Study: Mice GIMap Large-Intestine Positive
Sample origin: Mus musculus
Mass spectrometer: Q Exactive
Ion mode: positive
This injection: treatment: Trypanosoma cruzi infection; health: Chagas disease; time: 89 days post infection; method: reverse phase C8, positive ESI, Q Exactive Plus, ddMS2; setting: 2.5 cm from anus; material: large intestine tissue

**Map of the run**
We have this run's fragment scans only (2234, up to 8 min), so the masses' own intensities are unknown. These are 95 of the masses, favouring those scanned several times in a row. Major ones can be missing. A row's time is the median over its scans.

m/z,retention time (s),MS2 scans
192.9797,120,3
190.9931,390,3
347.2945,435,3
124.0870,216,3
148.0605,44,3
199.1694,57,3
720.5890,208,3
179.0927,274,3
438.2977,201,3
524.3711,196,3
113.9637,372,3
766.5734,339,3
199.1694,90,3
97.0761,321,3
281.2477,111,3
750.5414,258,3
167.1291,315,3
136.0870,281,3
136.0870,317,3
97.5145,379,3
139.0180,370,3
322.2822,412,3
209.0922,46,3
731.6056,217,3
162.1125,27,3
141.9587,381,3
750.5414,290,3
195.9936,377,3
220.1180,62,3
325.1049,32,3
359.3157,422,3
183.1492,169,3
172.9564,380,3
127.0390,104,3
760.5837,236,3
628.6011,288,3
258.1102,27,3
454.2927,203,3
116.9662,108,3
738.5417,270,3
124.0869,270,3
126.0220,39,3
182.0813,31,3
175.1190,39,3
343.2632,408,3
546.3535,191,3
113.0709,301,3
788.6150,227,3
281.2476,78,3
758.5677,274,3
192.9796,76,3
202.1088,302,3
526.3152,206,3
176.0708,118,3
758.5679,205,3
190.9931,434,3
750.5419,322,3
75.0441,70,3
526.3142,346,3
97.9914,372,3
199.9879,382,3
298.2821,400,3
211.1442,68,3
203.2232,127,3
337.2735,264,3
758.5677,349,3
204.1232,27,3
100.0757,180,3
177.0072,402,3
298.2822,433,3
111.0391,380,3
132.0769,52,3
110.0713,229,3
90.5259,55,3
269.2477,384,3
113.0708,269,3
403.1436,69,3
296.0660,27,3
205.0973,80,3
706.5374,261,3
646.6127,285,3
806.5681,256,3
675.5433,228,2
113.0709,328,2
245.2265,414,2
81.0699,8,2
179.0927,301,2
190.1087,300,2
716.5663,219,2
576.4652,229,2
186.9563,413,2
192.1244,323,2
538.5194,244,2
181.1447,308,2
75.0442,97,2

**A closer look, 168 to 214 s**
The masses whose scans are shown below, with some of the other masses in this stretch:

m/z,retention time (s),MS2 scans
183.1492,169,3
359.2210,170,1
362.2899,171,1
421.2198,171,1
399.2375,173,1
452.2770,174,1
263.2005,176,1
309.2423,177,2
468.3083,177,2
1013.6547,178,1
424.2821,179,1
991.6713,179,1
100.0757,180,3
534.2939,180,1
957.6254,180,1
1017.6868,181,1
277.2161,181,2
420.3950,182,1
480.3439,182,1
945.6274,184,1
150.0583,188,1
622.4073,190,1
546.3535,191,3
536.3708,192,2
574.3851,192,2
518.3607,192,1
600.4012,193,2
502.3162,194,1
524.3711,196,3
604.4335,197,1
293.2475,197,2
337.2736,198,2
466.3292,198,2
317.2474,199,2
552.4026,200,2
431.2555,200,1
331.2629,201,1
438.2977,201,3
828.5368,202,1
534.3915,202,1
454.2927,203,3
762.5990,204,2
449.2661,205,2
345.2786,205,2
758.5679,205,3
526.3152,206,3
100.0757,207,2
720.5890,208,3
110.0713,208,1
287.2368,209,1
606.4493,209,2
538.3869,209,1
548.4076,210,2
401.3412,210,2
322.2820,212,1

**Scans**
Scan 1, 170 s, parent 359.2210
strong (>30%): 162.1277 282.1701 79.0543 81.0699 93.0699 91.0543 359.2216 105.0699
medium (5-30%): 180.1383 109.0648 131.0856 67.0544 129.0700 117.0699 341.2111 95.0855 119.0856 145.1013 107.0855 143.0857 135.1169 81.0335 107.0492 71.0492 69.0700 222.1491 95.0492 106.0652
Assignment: Ion formula C22H31O4+; adduct and structure open. (p = 0.99).
Assigned peaks: 67.0544 = C5H7+; 69.0700 = C5H9+; 71.0492 = C4H7O+; 79.0543 = C6H7+; 81.0335 = C5H5O+; 81.0699 = C6H9+; 91.0543 = C7H7+; 93.0699 = C7H9+; 95.0492 = C6H7O+; 95.0855 = C7H11+; 105.0699 = C8H9+; 107.0492 = C7H7O+; 107.0855 = C8H11+; 109.0648 = C7H9O+; 117.0699 = C9H9+; 119.0856 = C9H11+; 129.0700 = C10H9+; 131.0856 = C10H11+; 135.1169 = C10H15+; 143.0857 = C11H11+; 145.1013 = C11H13+; 341.2111 = C22H29O3+ (H2O lost); 359.2216 = C22H31O4+ (precursor)

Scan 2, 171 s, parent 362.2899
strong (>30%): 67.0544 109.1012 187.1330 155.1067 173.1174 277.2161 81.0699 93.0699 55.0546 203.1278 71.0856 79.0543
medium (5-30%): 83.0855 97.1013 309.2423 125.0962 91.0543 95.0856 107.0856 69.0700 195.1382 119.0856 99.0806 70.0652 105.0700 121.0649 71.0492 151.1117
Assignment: Ion C19H40NO5+, likely [M+NH4]+ of C19H36O5; structure open. (p = 0.98). Likely class: Fatty Acyls.
Assigned peaks: 55.0546 = C4H7+; 67.0544 = C5H7+; 69.0700 = C5H9+; 71.0492 = C4H7O+; 71.0856 = C5H11+; 79.0543 = C6H7+; 81.0699 = C6H9+; 83.0855 = C6H11+; 91.0543 = C7H7+; 93.0699 = C7H9+; 95.0856 = C7H11+; 97.1013 = C7H13+; 99.0806 = C6H11O+; 105.0700 = C8H9+; 107.0856 = C8H11+; 109.1012 = C8H13+; 119.0856 = C9H11+; 121.0649 = C8H9O+; 125.0962 = C8H13O+; 151.1117 = C10H15O+; 155.1067 = C9H15O2+; 173.1174 = C9H17O3+ (C10H23NO2 lost); 187.1330 = C10H19O3+ (C9H21NO2 lost); 195.1382 = C12H19O2+; 203.1278 = C10H19O4+ (C9H21NO lost); 277.2161 = C18H29O2+; 309.2423 = C19H33O3+ (2 H2O + NH3 lost)

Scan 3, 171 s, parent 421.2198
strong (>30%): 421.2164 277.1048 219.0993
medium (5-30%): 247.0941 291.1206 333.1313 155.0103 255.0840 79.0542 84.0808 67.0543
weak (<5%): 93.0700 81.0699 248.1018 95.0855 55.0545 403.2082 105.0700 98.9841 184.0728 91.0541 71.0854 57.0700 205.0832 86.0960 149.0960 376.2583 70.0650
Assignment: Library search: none. No confident formula. Low-mass fragments fit 149.0960 C10H13O+, 105.0700 C8H9+, 95.0855 C7H11+, 93.0700 C7H9+, 91.0541 C7H7+, 86.0960 C5H12N+, 84.0808 C5H10N+, 81.0699 C6H9+, 79.0542 C6H7+, 71.0854 C5H11+, 70.0650 C4H8N+, 67.0543 C5H7+, 57.0700 C4H9+, 55.0545 C4H7+.

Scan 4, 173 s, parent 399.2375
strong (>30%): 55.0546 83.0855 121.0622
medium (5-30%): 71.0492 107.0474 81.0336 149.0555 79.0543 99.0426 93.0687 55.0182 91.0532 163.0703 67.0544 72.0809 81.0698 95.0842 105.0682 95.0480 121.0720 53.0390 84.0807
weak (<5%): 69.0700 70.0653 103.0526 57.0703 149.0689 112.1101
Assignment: Ion C21H35O7+, likely [M+H]+ of C21H34O7; structure open. Another ion of the same compound would help confirm this. (p = 0.85).
Assigned peaks: 53.0390 = C4H5+; 55.0182 = C3H3O+; 55.0546 = C4H7+; 57.0703 = C4H9+; 67.0544 = C5H7+; 69.0700 = C5H9+; 71.0492 = C4H7O+; 79.0543 = C6H7+; 81.0336 = C5H5O+; 81.0698 = C6H9+; 83.0855 = C6H11+

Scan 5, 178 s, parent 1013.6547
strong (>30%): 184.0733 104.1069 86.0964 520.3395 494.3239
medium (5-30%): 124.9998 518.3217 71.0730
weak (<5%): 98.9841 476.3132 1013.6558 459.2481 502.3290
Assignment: Probably LPC 16:0, C24H50NO7P, as [2M+Na]+. Another ion of the same compound would help confirm this. (p = 0.84).
Assigned peaks: 86.0964 = C5H12N+; 104.1069 = C5H14NO+; 518.3217 = C24H50NNaO7P+; 1013.6558 = C48H100N2NaO14P2+ (precursor)

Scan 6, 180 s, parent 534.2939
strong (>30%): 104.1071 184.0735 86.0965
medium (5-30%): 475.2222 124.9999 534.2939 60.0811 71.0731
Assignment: Appears at about the same time as scan 5, and the two masses fit one molecule, C24H50NO7P, as [2M+Na]+ there and [M+K]+ here. Tentatively the lipid LPC 16:0 (C24H50NO7P, [M+K]+). (p = 0.56).
Assigned peaks: 60.0811 = C3H10N+; 86.0965 = C5H12N+; 104.1071 = C5H14NO+; 475.2222 = C21H41KO7P+ (C3H9N lost); 534.2939 = C24H50KNO7P+ (precursor)

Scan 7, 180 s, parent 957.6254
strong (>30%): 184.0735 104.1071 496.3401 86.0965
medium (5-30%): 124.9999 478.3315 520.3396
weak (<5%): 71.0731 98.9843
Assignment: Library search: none. No confident formula. Low-mass fragments fit 104.1071 C5H14NO+, 86.0965 C5H12N+. Possible markers: 104.1071 (choline).

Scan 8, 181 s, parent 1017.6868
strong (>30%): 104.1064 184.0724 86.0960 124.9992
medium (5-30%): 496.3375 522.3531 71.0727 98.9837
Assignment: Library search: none. No confident formula. Low-mass fragments fit 104.1064 C5H14NO+, 86.0960 C5H12N+. Possible markers: 104.1064 (choline).

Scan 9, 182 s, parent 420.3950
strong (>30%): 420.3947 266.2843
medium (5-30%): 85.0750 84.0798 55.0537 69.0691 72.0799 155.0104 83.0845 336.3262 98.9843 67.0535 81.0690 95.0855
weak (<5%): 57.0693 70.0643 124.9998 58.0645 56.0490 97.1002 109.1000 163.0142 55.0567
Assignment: Tentative composition C26H50N3O+. (p = 0.54).
Assigned peaks: 55.0537 = C4H7+; 57.0693 = C4H9+; 58.0645 = C3H8N+; 67.0535 = C5H7+; 69.0691 = C5H9+; 70.0643 = C4H8N+; 72.0799 = C4H10N+; 81.0690 = C6H9+; 95.0855 = C7H11+; 266.2843 = C18H36N+ (C8H14N2O lost); 336.3262 = C22H42NO+ (C4H8N2 lost); 420.3947 = C26H50N3O+ (precursor)

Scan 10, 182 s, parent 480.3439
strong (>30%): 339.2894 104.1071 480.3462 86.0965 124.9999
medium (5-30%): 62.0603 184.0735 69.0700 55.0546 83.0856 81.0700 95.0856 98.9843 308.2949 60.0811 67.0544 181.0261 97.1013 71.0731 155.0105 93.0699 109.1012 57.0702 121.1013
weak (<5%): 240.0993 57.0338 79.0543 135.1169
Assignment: Probably LPC O-16:1, C24H50NO6P, as [M+H]+. (p = 0.85).
Assigned peaks: 55.0546 = C4H7+; 57.0338 = C3H5O+; 57.0702 = C4H9+; 60.0811 = C3H10N+; 62.0603 = C2H8NO+; 67.0544 = C5H7+; 69.0700 = C5H9+; 79.0543 = C6H7+; 81.0700 = C6H9+; 83.0856 = C6H11+; 86.0965 = C5H12N+; 93.0699 = C7H9+; 95.0856 = C7H11+; 97.1013 = C7H13+; 98.9843 = H4O4P+; 104.1071 = C5H14NO+; 109.1012 = C8H13+; 121.1013 = C9H13+; 124.9999 = C2H6O4P+; 135.1169 = C10H15+; 155.0105 = C3H8O5P+; 181.0261 = C5H10O5P+; 184.0735 = C5H15NO4P+; 240.0993 = C8H19NO5P+; 308.2949 = C20H38NO+; 339.2894 = C21H39O3+; 480.3462 = C24H51NO6P+ (precursor)

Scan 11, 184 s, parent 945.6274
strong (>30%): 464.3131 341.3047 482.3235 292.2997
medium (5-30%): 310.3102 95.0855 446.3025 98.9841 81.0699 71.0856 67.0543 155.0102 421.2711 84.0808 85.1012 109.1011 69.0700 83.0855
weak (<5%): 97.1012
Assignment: Tentative composition C46H95N2O13P2+. Another ion of the same compound would help confirm this. (p = 0.67).
Assigned peaks: 67.0543 = C5H7+; 69.0700 = C5H9+; 71.0856 = C5H11+; 81.0699 = C6H9+; 83.0855 = C6H11+; 84.0808 = C5H10N+; 85.1012 = C6H13+; 95.0855 = C7H11+; 97.1012 = C7H13+; 98.9841 = H4O4P+; 109.1011 = C8H13+; 155.0102 = C3H8O5P+; 292.2997 = C20H38N+; 310.3102 = C20H40NO+; 341.3047 = C21H41O3+; 446.3025 = C23H45NO5P+; 464.3131 = C23H47NO6P+; 482.3235 = C23H49NO7P+

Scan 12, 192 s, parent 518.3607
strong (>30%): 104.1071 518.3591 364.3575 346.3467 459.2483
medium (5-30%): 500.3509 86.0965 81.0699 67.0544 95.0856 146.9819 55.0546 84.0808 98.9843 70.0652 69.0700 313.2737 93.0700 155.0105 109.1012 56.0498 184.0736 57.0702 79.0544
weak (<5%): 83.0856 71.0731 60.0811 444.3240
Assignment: Tentatively the lipid LPC O-19:3 (C27H52NO6P, [M+H]+). (p = 0.63).
Assigned peaks: 55.0546 = C4H7+; 56.0498 = C3H6N+; 57.0702 = C4H9+; 60.0811 = C3H10N+; 67.0544 = C5H7+; 69.0700 = C5H9+; 70.0652 = C4H8N+; 79.0544 = C6H7+; 81.0699 = C6H9+; 83.0856 = C6H11+; 84.0808 = C5H10N+; 86.0965 = C5H12N+; 93.0700 = C7H9+; 95.0856 = C7H11+; 98.9843 = H4O4P+; 104.1071 = C5H14NO+; 109.1012 = C8H13+; 155.0105 = C3H8O5P+; 184.0736 = C5H15NO4P+; 313.2737 = C19H37O3+; 346.3467 = C24H44N+ (C3H9O6P lost); 364.3575 = C24H46NO+ (C3H7O5P lost); 444.3240 = C24H47NO4P+ (C3H6O2 lost); 500.3509 = C27H51NO5P+ (H2O lost); 518.3591 = C27H53NO6P+ (precursor)

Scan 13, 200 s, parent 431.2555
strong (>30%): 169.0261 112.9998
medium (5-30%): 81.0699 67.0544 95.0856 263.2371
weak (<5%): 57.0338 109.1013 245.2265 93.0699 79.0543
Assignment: Tentative composition C20H41NaO6P+. This scan alone may not settle the call. (p = 0.51).
Assigned peaks: 57.0338 = C3H5O+; 67.0544 = C5H7+; 81.0699 = C6H9+; 95.0856 = C7H11+; 109.1013 = C8H13+; 263.2371 = C18H31O+

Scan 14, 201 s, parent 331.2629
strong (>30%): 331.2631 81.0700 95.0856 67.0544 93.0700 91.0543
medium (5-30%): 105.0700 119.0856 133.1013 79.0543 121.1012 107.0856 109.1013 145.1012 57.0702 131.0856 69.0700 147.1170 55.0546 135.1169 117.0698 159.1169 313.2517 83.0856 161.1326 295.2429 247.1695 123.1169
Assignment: Tentatively the lipid FA 22:4;O (C22H36O3, [M+H-H2O]+). (p = 0.81).
Assigned peaks: 55.0546 = C4H7+; 57.0702 = C4H9+; 67.0544 = C5H7+; 69.0700 = C5H9+; 79.0543 = C6H7+; 81.0700 = C6H9+; 83.0856 = C6H11+; 91.0543 = C7H7+; 93.0700 = C7H9+; 95.0856 = C7H11+; 105.0700 = C8H9+; 107.0856 = C8H11+; 109.1013 = C8H13+; 117.0698 = C9H9+; 119.0856 = C9H11+; 121.1012 = C9H13+; 123.1169 = C9H15+; 131.0856 = C10H11+; 133.1013 = C10H13+ (C12H22O2 lost); 135.1169 = C10H15+ (C12H20O2 lost); 145.1012 = C11H13+ (C11H22O2 lost); 147.1170 = C11H15+ (C11H20O2 lost); 159.1169 = C12H15+ (C10H20O2 lost); 161.1326 = C12H17+ (C10H18O2 lost); 247.1695 = C16H23O2+ (C6H12 lost); 295.2429 = C22H31+ (2 H2O lost); 313.2517 = C22H33O+ (H2O lost); 331.2631 = C22H35O2+ (precursor)

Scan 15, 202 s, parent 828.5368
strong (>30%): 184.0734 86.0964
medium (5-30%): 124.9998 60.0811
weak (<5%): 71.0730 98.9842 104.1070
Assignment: Tentative composition C44H79NO11P+. (p = 0.87). Likely class: Glycerophospholipids.
Assigned peaks: 60.0811 = C3H10N+; 86.0964 = C5H12N+; 98.9842 = H4O4P+; 124.9998 = C2H6O4P+; 184.0734 = C5H15NO4P+

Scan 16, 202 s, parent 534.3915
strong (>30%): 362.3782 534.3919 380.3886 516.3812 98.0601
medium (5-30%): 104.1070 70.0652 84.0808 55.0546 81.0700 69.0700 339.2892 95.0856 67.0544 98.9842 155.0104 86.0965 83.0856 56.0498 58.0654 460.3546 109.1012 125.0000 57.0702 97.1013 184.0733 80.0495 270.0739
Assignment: Tentatively the lipid LPC O-20:2 (C28H56NO6P, [M+H]+). (p = 0.68).
Assigned peaks: 55.0546 = C4H7+; 56.0498 = C3H6N+; 57.0702 = C4H9+; 58.0654 = C3H8N+; 67.0544 = C5H7+; 69.0700 = C5H9+; 70.0652 = C4H8N+; 80.0495 = C5H6N+; 81.0700 = C6H9+; 83.0856 = C6H11+; 84.0808 = C5H10N+; 86.0965 = C5H12N+; 95.0856 = C7H11+; 97.1013 = C7H13+; 98.0601 = C5H8NO+; 98.9842 = H4O4P+; 104.1070 = C5H14NO+; 109.1012 = C8H13+; 125.0000 = C2H6O4P+; 155.0104 = C3H8O5P+; 184.0733 = C5H15NO4P+; 339.2892 = C21H39O3+ (C7H18NO3P lost); 362.3782 = C25H48N+ (C3H9O6P lost); 380.3886 = C25H50NO+ (C3H7O5P lost); 460.3546 = C25H51NO4P+ (C3H6O2 lost); 516.3812 = C28H55NO5P+ (H2O lost); 534.3919 = C28H57NO6P+ (precursor)

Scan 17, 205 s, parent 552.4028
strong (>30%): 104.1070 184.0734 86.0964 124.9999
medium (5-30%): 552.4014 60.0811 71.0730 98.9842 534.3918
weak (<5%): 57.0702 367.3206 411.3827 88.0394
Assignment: Fragments are those of a lysophosphatidylcholine. Mass fits LPC 20:0, C28H58NO7P, as [M+H]+.
Assigned peaks: 57.0702 = C4H9+; 60.0811 = C3H10N+; 86.0964 = C5H12N+; 98.9842 = H4O4P+; 104.1070 = C5H14NO+; 124.9999 = C2H6O4P+; 184.0734 = C5H15NO4P+; 367.3206 = C23H43O3+; 411.3827 = C26H51O3+ (C2H8NO4P lost); 534.3918 = C28H57NO6P+ (H2O lost); 552.4014 = C28H59NO7P+ (precursor)

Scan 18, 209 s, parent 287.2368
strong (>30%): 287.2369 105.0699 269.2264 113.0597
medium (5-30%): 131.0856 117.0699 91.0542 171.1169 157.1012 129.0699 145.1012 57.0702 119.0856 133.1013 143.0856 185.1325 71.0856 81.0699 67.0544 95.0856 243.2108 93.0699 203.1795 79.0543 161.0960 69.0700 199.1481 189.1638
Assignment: Ion C20H31O+, likely [M+H-H2O]+ of C20H32O2; structure open. (p = 0.85).
Assigned peaks: 57.0702 = C4H9+; 67.0544 = C5H7+; 69.0700 = C5H9+; 71.0856 = C5H11+; 79.0543 = C6H7+; 81.0699 = C6H9+; 91.0542 = C7H7+ (C13H24O lost); 93.0699 = C7H9+ (C13H22O lost); 95.0856 = C7H11+ (C13H20O lost); 105.0699 = C8H9+ (C12H22O lost); 117.0699 = C9H9+ (C11H22O lost); 119.0856 = C9H11+ (C11H20O lost); 129.0699 = C10H9+ (C10H22O lost); 131.0856 = C10H11+ (C10H20O lost); 133.1013 = C10H13+ (C10H18O lost); 143.0856 = C11H11+ (C9H20O lost); 145.1012 = C11H13+ (C9H18O lost); 157.1012 = C12H13+ (C8H18O lost); 161.0960 = C11H13O+ (C9H18 lost); 171.1169 = C13H15+ (C7H16O lost); 185.1325 = C14H17+ (C6H14O lost); 189.1638 = C14H21+ (C6H10O lost); 199.1481 = C15H19+ (C5H12O lost); 203.1795 = C15H23+ (C5H8O lost); 243.2108 = C18H27+ (C2H4O lost); 269.2264 = C20H29+ (H2O lost); 287.2369 = C20H31O+ (precursor)

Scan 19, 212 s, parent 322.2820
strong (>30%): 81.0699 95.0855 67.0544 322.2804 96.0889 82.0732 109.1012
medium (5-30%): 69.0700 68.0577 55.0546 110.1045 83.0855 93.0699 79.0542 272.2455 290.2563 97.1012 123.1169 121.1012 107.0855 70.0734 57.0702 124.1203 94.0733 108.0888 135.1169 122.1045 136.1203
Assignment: Tentative composition C21H37O2+. What was isolated is the M+1 isotope of that ion. (p = 0.85)

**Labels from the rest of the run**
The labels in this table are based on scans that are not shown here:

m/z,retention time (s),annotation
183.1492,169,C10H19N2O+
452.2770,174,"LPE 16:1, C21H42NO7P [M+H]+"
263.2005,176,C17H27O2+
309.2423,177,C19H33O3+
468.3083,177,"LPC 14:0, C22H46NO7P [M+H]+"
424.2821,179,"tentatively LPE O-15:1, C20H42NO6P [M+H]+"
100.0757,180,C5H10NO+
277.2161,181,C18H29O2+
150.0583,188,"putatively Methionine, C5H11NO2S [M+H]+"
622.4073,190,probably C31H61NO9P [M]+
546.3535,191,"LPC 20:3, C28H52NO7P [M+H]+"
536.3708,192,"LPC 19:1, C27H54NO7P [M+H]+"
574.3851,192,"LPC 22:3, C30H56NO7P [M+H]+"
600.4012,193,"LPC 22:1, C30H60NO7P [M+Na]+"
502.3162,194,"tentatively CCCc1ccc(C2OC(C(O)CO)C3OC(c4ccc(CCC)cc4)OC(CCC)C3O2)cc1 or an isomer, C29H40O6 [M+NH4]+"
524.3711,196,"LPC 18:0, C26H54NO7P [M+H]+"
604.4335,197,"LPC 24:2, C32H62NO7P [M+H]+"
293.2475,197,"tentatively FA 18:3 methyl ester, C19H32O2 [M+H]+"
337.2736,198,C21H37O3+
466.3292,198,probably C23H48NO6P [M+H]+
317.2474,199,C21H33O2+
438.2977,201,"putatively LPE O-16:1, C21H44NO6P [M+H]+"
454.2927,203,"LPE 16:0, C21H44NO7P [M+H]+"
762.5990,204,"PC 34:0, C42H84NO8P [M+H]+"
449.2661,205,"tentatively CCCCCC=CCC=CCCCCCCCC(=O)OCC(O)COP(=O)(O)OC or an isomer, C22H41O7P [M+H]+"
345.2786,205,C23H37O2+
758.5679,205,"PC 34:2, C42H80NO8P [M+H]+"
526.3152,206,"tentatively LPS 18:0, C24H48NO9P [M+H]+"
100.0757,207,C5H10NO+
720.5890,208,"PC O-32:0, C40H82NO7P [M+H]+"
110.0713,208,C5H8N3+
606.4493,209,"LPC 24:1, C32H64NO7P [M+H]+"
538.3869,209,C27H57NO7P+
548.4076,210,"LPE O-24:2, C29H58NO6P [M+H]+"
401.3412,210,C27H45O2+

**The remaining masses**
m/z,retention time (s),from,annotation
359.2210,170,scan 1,C22H31O4+
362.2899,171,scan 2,probably C19H36O5 [M+NH4]+
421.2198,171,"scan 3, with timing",probably [M+Na]+ of the molecule that gives 399.2375 (C21H34O7)
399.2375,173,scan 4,probably C21H34O7 [M+H]+
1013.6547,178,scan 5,"likely LPC 16:0, C24H50NO7P [2M+Na]+"
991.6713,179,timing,probably [2M+H]+ of the molecule that gives 1013.6547 (likely LPC 16:0)
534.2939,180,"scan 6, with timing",probably [M+K]+ of the molecule that gives 1013.6547 (likely LPC 16:0)
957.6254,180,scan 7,unlabelled
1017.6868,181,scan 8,unlabelled
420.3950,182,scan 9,tentatively C26H50N3O+
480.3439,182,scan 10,"likely LPC O-16:1, C24H50NO6P [M+H]+"
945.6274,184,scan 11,tentatively C46H95N2O13P2+
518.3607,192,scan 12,"tentatively LPC O-19:3, C27H52NO6P [M+H]+"
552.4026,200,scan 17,"LPC 20:0, C28H58NO7P [M+H]+"
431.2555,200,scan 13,tentatively C20H41NaO6P+
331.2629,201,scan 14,"tentatively FA 22:4;O, C22H36O3 [M+H-H2O]+"
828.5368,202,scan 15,tentatively C44H79NO11P+
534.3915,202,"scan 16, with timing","tentatively LPC O-20:2, C28H56NO6P [M+H]+, though it may just be [M+H-H2O]+ of the molecule that gives 552.4026 (LPC 20:0)"
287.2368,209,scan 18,probably C20H32O2 [M+H-H2O]+
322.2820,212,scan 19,perhaps an isotope peak of C21H37O2+

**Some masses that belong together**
- At 173 s, 2 masses probably come from one molecule, C21H34O7: 399.2375 [M+H]+ and 421.2198 [M+Na]+.
- At 178 s, 3 masses probably come from one molecule, likely LPC 16:0 (C24H50NO7P): 1013.6547 [2M+Na]+, 534.2939 [M+K]+ and 991.6713 [2M+H]+.